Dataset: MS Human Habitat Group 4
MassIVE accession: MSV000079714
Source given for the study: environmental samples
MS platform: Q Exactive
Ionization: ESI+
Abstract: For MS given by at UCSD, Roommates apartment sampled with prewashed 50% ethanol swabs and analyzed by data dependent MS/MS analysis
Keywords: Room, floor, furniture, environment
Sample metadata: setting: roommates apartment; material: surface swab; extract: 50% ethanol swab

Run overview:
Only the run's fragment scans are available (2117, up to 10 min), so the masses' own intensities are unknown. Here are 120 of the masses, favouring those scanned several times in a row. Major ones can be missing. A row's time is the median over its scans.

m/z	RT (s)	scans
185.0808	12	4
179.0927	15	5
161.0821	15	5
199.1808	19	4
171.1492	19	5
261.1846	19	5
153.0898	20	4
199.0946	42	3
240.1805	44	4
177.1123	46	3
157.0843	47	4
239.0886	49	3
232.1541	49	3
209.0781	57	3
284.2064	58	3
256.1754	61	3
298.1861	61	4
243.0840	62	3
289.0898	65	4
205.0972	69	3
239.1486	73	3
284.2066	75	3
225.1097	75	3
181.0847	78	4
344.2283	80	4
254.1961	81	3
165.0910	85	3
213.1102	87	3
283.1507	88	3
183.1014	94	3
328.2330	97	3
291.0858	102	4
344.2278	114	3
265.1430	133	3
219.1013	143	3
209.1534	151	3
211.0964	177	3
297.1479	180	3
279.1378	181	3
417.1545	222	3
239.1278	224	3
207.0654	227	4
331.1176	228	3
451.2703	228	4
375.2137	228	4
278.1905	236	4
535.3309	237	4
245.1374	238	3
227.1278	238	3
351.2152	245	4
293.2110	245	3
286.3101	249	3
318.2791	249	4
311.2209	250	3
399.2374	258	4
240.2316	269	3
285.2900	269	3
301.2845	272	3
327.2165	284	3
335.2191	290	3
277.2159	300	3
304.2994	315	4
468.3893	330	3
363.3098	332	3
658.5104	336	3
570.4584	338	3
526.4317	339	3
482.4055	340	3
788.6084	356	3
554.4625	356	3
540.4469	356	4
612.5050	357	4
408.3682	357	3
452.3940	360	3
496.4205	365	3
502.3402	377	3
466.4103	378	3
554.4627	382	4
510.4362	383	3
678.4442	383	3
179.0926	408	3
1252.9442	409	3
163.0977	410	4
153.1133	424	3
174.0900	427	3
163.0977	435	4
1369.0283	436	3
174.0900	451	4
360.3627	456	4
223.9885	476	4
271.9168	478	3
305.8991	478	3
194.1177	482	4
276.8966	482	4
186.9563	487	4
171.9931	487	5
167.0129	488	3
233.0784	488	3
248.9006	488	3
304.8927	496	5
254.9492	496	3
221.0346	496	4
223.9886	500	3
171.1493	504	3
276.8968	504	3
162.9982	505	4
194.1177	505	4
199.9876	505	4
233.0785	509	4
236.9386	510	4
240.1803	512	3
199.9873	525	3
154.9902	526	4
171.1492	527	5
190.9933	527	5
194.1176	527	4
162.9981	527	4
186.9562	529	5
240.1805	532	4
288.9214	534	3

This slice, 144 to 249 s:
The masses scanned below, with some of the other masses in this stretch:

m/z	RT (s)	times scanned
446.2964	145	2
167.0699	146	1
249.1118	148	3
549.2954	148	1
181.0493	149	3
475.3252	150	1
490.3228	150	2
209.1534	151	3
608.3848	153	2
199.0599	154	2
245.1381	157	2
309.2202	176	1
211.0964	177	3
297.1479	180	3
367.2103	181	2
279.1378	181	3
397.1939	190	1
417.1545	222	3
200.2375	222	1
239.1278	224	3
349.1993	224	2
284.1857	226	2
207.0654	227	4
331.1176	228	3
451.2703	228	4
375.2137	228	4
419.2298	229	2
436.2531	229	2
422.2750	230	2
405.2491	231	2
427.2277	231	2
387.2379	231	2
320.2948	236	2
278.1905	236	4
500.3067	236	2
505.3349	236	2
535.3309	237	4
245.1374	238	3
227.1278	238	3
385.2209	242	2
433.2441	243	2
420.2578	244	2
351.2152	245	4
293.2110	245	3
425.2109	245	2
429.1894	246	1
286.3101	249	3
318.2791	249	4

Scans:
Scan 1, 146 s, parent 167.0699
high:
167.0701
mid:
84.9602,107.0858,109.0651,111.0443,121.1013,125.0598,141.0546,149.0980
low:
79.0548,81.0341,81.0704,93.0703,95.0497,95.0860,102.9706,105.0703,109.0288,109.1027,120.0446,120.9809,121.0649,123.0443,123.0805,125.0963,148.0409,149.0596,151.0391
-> The ion is C9H11O3+. Estimated probability 1.00.
Annotated peaks:
  167.0701 C9H11O3+ (precursor)
  151.0391 C8H7O3+
  149.0596 C9H9O2+
  141.0546 C7H9O3+
  125.0598 C7H9O2+
  123.0805 C8H11O+
  123.0443 C7H7O2+
  121.0649 C8H9O+
  111.0443 C6H7O2+
  109.0651 C7H9O+
  109.0288 C6H5O2+
  105.0703 C8H9+
  95.0860 C7H11+
  95.0497 C6H7O+
  93.0703 C7H9+
  81.0704 C6H9+
  81.0341 C5H5O+
  79.0548 C6H7+

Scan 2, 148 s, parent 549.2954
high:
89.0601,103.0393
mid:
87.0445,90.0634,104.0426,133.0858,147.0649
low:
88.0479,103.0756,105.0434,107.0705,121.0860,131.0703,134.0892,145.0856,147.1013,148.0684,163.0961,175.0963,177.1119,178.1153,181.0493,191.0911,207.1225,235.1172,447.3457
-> Small ions: 131.0703 C6H11O3+, 103.0756 C5H11O2+, 103.0393 C4H7O3+, 89.0601 C4H9O2+, 87.0445 C4H7O2+. Commonly read as 89.0601 (polyethylene glycol unit), though other structures fit. No formula scored well. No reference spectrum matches.

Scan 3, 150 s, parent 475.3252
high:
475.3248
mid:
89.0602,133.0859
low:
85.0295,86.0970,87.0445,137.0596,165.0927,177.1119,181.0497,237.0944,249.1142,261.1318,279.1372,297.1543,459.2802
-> Tentatively O=C1CCCCC(=O)NCCCCCCNC(=O)CCCCC(=O)NCCCCCCN1 (C24H44N4O4, [M+Na]+). Another ion of the same compound would help confirm this. Estimated probability 0.60.
Annotated peaks:
  475.3248 C24H44N4NaO4+ (precursor)
  297.1543 C11H22N4NaO4+
  261.1318 C11H18N4NaO2+
  181.0497 C9H9O4+
  137.0596 C8H9O2+
  87.0445 C4H7O2+
  86.0970 C5H12N+

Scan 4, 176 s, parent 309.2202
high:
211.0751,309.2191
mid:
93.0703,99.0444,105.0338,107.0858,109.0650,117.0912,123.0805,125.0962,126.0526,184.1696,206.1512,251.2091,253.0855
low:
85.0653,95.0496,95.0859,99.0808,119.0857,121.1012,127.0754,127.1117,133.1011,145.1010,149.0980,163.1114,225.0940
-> Small ions: 145.1010 C11H13+, 127.1117 C8H15O+, 125.0962 C8H13O+, 123.0805 C8H11O+, 121.1012 C9H13+, 119.0857 C9H11+, 117.0912 C6H13O2+, 109.0650 C7H9O+, 107.0858 C8H11+, 99.0808 C6H11O+, 99.0444 C5H7O2+, 95.0859 C7H11+, 95.0496 C6H7O+, 93.0703 C7H9+, 85.0653 C5H9O+. No formula scored well. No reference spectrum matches.

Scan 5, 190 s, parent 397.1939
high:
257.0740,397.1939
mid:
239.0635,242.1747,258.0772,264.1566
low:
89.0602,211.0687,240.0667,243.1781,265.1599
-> Candidate ion formulas, none certain: C17H30N2NaO7+, score 0.19. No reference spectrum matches.

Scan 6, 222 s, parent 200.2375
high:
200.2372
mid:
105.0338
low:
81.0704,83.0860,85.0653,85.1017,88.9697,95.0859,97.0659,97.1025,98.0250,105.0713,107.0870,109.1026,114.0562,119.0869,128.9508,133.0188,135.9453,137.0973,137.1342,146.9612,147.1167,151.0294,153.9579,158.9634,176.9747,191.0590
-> Ion formula probably C13H30N+.

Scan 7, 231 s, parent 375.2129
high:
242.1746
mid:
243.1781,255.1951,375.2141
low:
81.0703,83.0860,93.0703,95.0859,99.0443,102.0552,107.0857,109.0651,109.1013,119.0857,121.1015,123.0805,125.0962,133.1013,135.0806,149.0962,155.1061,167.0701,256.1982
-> Small ions: 99.0443 C5H7O2+. Candidate ion formulas, none certain: C17H31N2O7+, score 0.10. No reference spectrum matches.

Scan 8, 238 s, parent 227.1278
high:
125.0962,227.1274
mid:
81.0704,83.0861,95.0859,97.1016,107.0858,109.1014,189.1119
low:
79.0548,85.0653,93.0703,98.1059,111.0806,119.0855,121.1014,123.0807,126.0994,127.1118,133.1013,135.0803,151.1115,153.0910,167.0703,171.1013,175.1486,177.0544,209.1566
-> The ion is C12H19O4+. May be an in-source fragment. Estimated probability 0.99.
Annotated peaks:
  227.1274 C12H19O4+ (precursor)
  189.1119 C9H17O4+
  171.1013 C9H15O3+
  167.0703 C9H11O3+
  153.0910 C9H13O2+
  151.1115 C10H15O+
  135.0803 C9H11O+
  127.1118 C8H15O+
  125.0962 C8H13O+
  123.0807 C8H11O+
  121.1014 C9H13+
  119.0855 C9H11+
  111.0806 C7H11O+
  109.1014 C8H13+
  107.0858 C8H11+
  97.1016 C7H13+
  95.0859 C7H11+
  93.0703 C7H9+
  85.0653 C5H9O+
  83.0861 C6H11+
  81.0704 C6H9+
  79.0548 C6H7+

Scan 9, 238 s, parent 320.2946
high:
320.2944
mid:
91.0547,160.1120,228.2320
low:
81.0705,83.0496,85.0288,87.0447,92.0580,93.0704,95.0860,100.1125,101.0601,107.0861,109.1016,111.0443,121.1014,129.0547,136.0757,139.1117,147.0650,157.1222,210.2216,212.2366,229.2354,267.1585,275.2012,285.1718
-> The ion is C21H38NO+. Estimated probability 0.96. Likely class: Benzene and substituted derivatives.
Structure candidates for C21H38NO [M]+, most likely first:
  benzyl-(12-hydroxydodecyl)-dimethylazanium, C[N+](C)(CCCCCCCCCCCCO)Cc1ccccc1 22%
  benzyl-(2-hydroxydodecyl)-dimethylazanium, CCCCCCCCCCC(O)C[N+](C)(C)Cc1ccccc1 9%
  not listed 69%
Annotated peaks:
  320.2944 C21H38NO+ (precursor)
  228.2320 C14H30NO+
  212.2366 C14H30N+
  160.1120 C11H14N+
  139.1117 C9H15O+
  136.0757 C8H10NO+
  121.1014 C9H13+
  91.0547 C7H7+

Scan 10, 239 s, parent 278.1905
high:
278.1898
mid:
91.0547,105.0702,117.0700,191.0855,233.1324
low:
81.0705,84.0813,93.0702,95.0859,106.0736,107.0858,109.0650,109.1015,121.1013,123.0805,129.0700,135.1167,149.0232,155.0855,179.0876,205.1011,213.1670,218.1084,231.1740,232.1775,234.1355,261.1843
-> The ion is C20H24N+. Estimated probability 1.00. Likely class: Dibenzocycloheptenes.
Annotated peaks:
  278.1898 C20H24N+ (precursor)
  233.1324 C18H17+
  218.1084 C17H14+•
  205.1011 C16H13+
  191.0855 C15H11+
  155.0855 C12H11+
  135.1167 C10H15+
  129.0700 C10H9+
  121.1013 C9H13+
  117.0700 C9H9+
  109.1015 C8H13+
  107.0858 C8H11+
  105.0702 C8H9+
  95.0859 C7H11+
  93.0702 C7H9+
  91.0547 C7H7+
  84.0813 C5H10N+
  81.0705 C6H9+

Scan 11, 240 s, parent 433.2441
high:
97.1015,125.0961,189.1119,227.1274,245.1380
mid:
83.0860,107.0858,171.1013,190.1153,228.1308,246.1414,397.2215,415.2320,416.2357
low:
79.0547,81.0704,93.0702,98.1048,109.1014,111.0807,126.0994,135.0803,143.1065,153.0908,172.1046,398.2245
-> Ion formula probably C21H37O9+.
Annotated peaks:
  415.2320 C21H35O8+
  397.2215 C21H33O7+
  245.1380 C12H21O5+
  227.1274 C12H19O4+
  189.1119 C9H17O4+
  171.1013 C9H15O3+
  153.0908 C9H13O2+
  143.1065 C8H15O2+
  135.0803 C9H11O+
  125.0961 C8H13O+
  107.0858 C8H11+
  97.1015 C7H13+
  93.0702 C7H9+
  83.0860 C6H11+
  81.0704 C6H9+
  79.0547 C6H7+

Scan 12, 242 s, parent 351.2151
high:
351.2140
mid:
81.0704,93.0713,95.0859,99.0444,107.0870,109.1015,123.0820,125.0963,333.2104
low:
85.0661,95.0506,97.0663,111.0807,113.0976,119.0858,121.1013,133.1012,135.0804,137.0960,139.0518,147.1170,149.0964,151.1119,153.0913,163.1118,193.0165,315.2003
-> Small ions: 163.1118 C11H15O+, 151.1119 C10H15O+, 149.0964 C10H13O+, 147.1170 C11H15+, 135.0804 C9H11O+, 125.0963 C8H13O+, 121.1013 C9H13+, 119.0858 C9H11+, 111.0807 C7H11O+, 109.1015 C8H13+, 99.0444 C5H7O2+, 95.0859 C7H11+, 81.0704 C6H9+. No formula scored well. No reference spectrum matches.

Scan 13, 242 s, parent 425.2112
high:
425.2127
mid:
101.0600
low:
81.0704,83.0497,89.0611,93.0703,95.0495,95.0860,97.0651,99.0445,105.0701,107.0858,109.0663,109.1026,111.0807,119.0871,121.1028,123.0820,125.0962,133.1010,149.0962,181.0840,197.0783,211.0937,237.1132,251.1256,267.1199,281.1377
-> Small ions: 149.0962 C10H13O+, 125.0962 C8H13O+, 111.0807 C7H11O+, 107.0858 C8H11+, 105.0701 C8H9+, 101.0600 C5H9O2+, 99.0445 C5H7O2+, 97.0651 C6H9O+, 95.0860 C7H11+, 95.0495 C6H7O+, 93.0703 C7H9+, 83.0497 C5H7O+, 81.0704 C6H9+. No formula scored well. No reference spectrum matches.

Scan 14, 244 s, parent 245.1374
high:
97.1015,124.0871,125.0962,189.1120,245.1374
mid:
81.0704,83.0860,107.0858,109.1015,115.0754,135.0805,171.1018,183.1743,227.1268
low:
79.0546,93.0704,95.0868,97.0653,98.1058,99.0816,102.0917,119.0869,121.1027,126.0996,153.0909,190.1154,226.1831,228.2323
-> Ion formula probably C12H21O5+. Estimated probability 0.63.
Annotated peaks:
  245.1374 C12H21O5+ (precursor)
  189.1120 C9H17O4+
  171.1018 C9H15O3+
  153.0909 C9H13O2+
  135.0805 C9H11O+
  125.0962 C8H13O+
  115.0754 C6H11O2+
  109.1015 C8H13+
  107.0858 C8H11+
  97.1015 C7H13+
  97.0653 C6H9O+
  93.0704 C7H9+
  83.0860 C6H11+
  81.0704 C6H9+
  79.0546 C6H7+

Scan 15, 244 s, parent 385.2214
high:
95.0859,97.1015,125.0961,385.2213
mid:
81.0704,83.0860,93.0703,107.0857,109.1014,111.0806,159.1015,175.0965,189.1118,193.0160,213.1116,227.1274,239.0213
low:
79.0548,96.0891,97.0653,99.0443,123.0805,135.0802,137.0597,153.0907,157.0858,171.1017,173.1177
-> Ion formula probably C20H33O7+. Another ion of the same compound would help confirm this. Estimated probability 0.88.
Annotated peaks:
  385.2213 C20H33O7+ (precursor)
  227.1274 C12H19O4+
  213.1116 C11H17O4+
  189.1118 C9H17O4+
  175.0965 C8H15O4+
  173.1177 C9H17O3+
  171.1017 C9H15O3+
  159.1015 C8H15O3+
  157.0858 C8H13O3+
  153.0907 C9H13O2+
  137.0597 C8H9O2+
  135.0802 C9H11O+
  125.0961 C8H13O+
  123.0805 C8H11O+
  111.0806 C7H11O+
  109.1014 C8H13+
  107.0857 C8H11+
  99.0443 C5H7O2+
  97.1015 C7H13+
  97.0653 C6H9O+
  95.0859 C7H11+
  93.0703 C7H9+
  83.0860 C6H11+
  81.0704 C6H9+
  79.0548 C6H7+

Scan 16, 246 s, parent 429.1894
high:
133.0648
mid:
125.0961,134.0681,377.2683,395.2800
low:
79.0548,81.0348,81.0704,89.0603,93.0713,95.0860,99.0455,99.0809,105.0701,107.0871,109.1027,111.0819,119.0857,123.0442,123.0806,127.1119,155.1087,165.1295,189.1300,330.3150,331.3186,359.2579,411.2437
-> Small ions: 125.0961 C8H13O+, 123.0806 C8H11O+, 105.0701 C8H9+, 89.0603 C4H9O2+. No formula scored well. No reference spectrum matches.

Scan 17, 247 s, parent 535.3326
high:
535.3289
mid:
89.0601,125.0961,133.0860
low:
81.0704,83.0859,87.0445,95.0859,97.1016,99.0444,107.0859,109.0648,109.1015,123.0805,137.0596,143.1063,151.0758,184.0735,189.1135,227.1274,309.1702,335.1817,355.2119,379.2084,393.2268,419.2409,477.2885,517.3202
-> Small ions: 151.0758 C9H11O2+, 125.0961 C8H13O+, 123.0805 C8H11O+, 109.1015 C8H13+, 109.0648 C7H9O+, 107.0859 C8H11+, 99.0444 C5H7O2+, 97.1016 C7H13+, 95.0859 C7H11+, 89.0601 C4H9O2+, 87.0445 C4H7O2+, 83.0859 C6H11+, 81.0704 C6H9+. Commonly read as 89.0601 (polyethylene glycol unit), though other structures fit. Candidate ion formulas, none certain: C24H47N4O9+, score 0.28. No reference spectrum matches.

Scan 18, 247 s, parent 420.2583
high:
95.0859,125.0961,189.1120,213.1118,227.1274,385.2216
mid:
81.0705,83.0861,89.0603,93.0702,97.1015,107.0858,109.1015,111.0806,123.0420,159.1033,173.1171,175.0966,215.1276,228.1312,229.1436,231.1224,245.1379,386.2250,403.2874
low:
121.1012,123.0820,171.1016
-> Ion formula probably C20H38NO8+.
Annotated peaks:
  385.2216 C20H33O7+
  245.1379 C12H21O5+
  231.1224 C11H19O5+
  229.1436 C12H21O4+
  227.1274 C12H19O4+
  215.1276 C11H19O4+
  213.1118 C11H17O4+
  189.1120 C9H17O4+
  175.0966 C8H15O4+
  173.1171 C9H17O3+
  171.1016 C9H15O3+
  125.0961 C8H13O+
  121.1012 C9H13+
  111.0806 C7H11O+
  109.1015 C8H13+
  107.0858 C8H11+
  97.1015 C7H13+
  95.0859 C7H11+
  93.0702 C7H9+
  89.0603 C4H9O2+
  83.0861 C6H11+
  81.0705 C6H9+

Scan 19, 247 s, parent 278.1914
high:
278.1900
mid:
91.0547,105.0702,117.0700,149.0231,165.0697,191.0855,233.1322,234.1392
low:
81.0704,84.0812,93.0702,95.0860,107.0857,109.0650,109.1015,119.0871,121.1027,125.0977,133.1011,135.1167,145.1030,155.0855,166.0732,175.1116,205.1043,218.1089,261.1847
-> The ion is C20H24N+. This scan alone may not settle the call. Estimated probability 0.93.
Annotated peaks:
  278.1900 C20H24N+ (precursor)
  233.1322 C18H17+
  218.1089 C17H14+•
  191.0855 C15H11+
  165.0697 C13H9+
  155.0855 C12H11+
  135.1167 C10H15+
  117.0700 C9H9+
  109.1015 C8H13+
  107.0857 C8H11+
  105.0702 C8H9+
  95.0860 C7H11+
  93.0702 C7H9+
  91.0547 C7H7+
  84.0812 C5H10N+
  81.0704 C6H9+

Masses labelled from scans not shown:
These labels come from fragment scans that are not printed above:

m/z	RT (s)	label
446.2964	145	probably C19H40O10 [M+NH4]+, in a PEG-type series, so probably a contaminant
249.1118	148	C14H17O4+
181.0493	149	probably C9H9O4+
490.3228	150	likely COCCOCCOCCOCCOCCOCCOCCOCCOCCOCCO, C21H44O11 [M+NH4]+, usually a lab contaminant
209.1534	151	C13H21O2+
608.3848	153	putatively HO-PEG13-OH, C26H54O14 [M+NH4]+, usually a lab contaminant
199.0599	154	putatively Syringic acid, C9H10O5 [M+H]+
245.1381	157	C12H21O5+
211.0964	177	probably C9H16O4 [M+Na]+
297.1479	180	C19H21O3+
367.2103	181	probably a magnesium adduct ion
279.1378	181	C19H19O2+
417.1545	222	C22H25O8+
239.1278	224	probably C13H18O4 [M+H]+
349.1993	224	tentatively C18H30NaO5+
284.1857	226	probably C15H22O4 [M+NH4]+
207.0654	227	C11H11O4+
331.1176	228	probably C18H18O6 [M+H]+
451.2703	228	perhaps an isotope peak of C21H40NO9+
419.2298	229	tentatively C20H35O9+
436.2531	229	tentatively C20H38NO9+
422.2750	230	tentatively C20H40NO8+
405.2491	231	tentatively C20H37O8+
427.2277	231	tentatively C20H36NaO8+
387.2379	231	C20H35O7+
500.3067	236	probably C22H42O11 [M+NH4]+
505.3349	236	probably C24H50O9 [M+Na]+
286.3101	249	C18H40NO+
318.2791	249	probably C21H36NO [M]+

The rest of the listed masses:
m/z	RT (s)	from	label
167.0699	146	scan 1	C9H11O3+
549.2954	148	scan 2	unassigned
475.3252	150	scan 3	tentatively O=C1CCCCC(=O)NCCCCCCNC(=O)CCCCC(=O)NCCCCCCN1, C24H44N4O4 [M+Na]+, usually a lab contaminant
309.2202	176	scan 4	unassigned
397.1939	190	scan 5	unassigned
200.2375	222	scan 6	tentatively C13H30N+
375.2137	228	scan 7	unassigned
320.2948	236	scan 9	C21H38NO+
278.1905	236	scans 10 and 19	C20H24N+
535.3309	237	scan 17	unassigned
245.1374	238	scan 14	tentatively C12H21O5+
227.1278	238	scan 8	C12H19O4+
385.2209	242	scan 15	tentatively C20H33O7+
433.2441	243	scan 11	tentatively C21H37O9+
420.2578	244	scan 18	tentatively C20H38NO8+
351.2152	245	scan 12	unassigned
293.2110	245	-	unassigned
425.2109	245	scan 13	unassigned
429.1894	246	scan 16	unassigned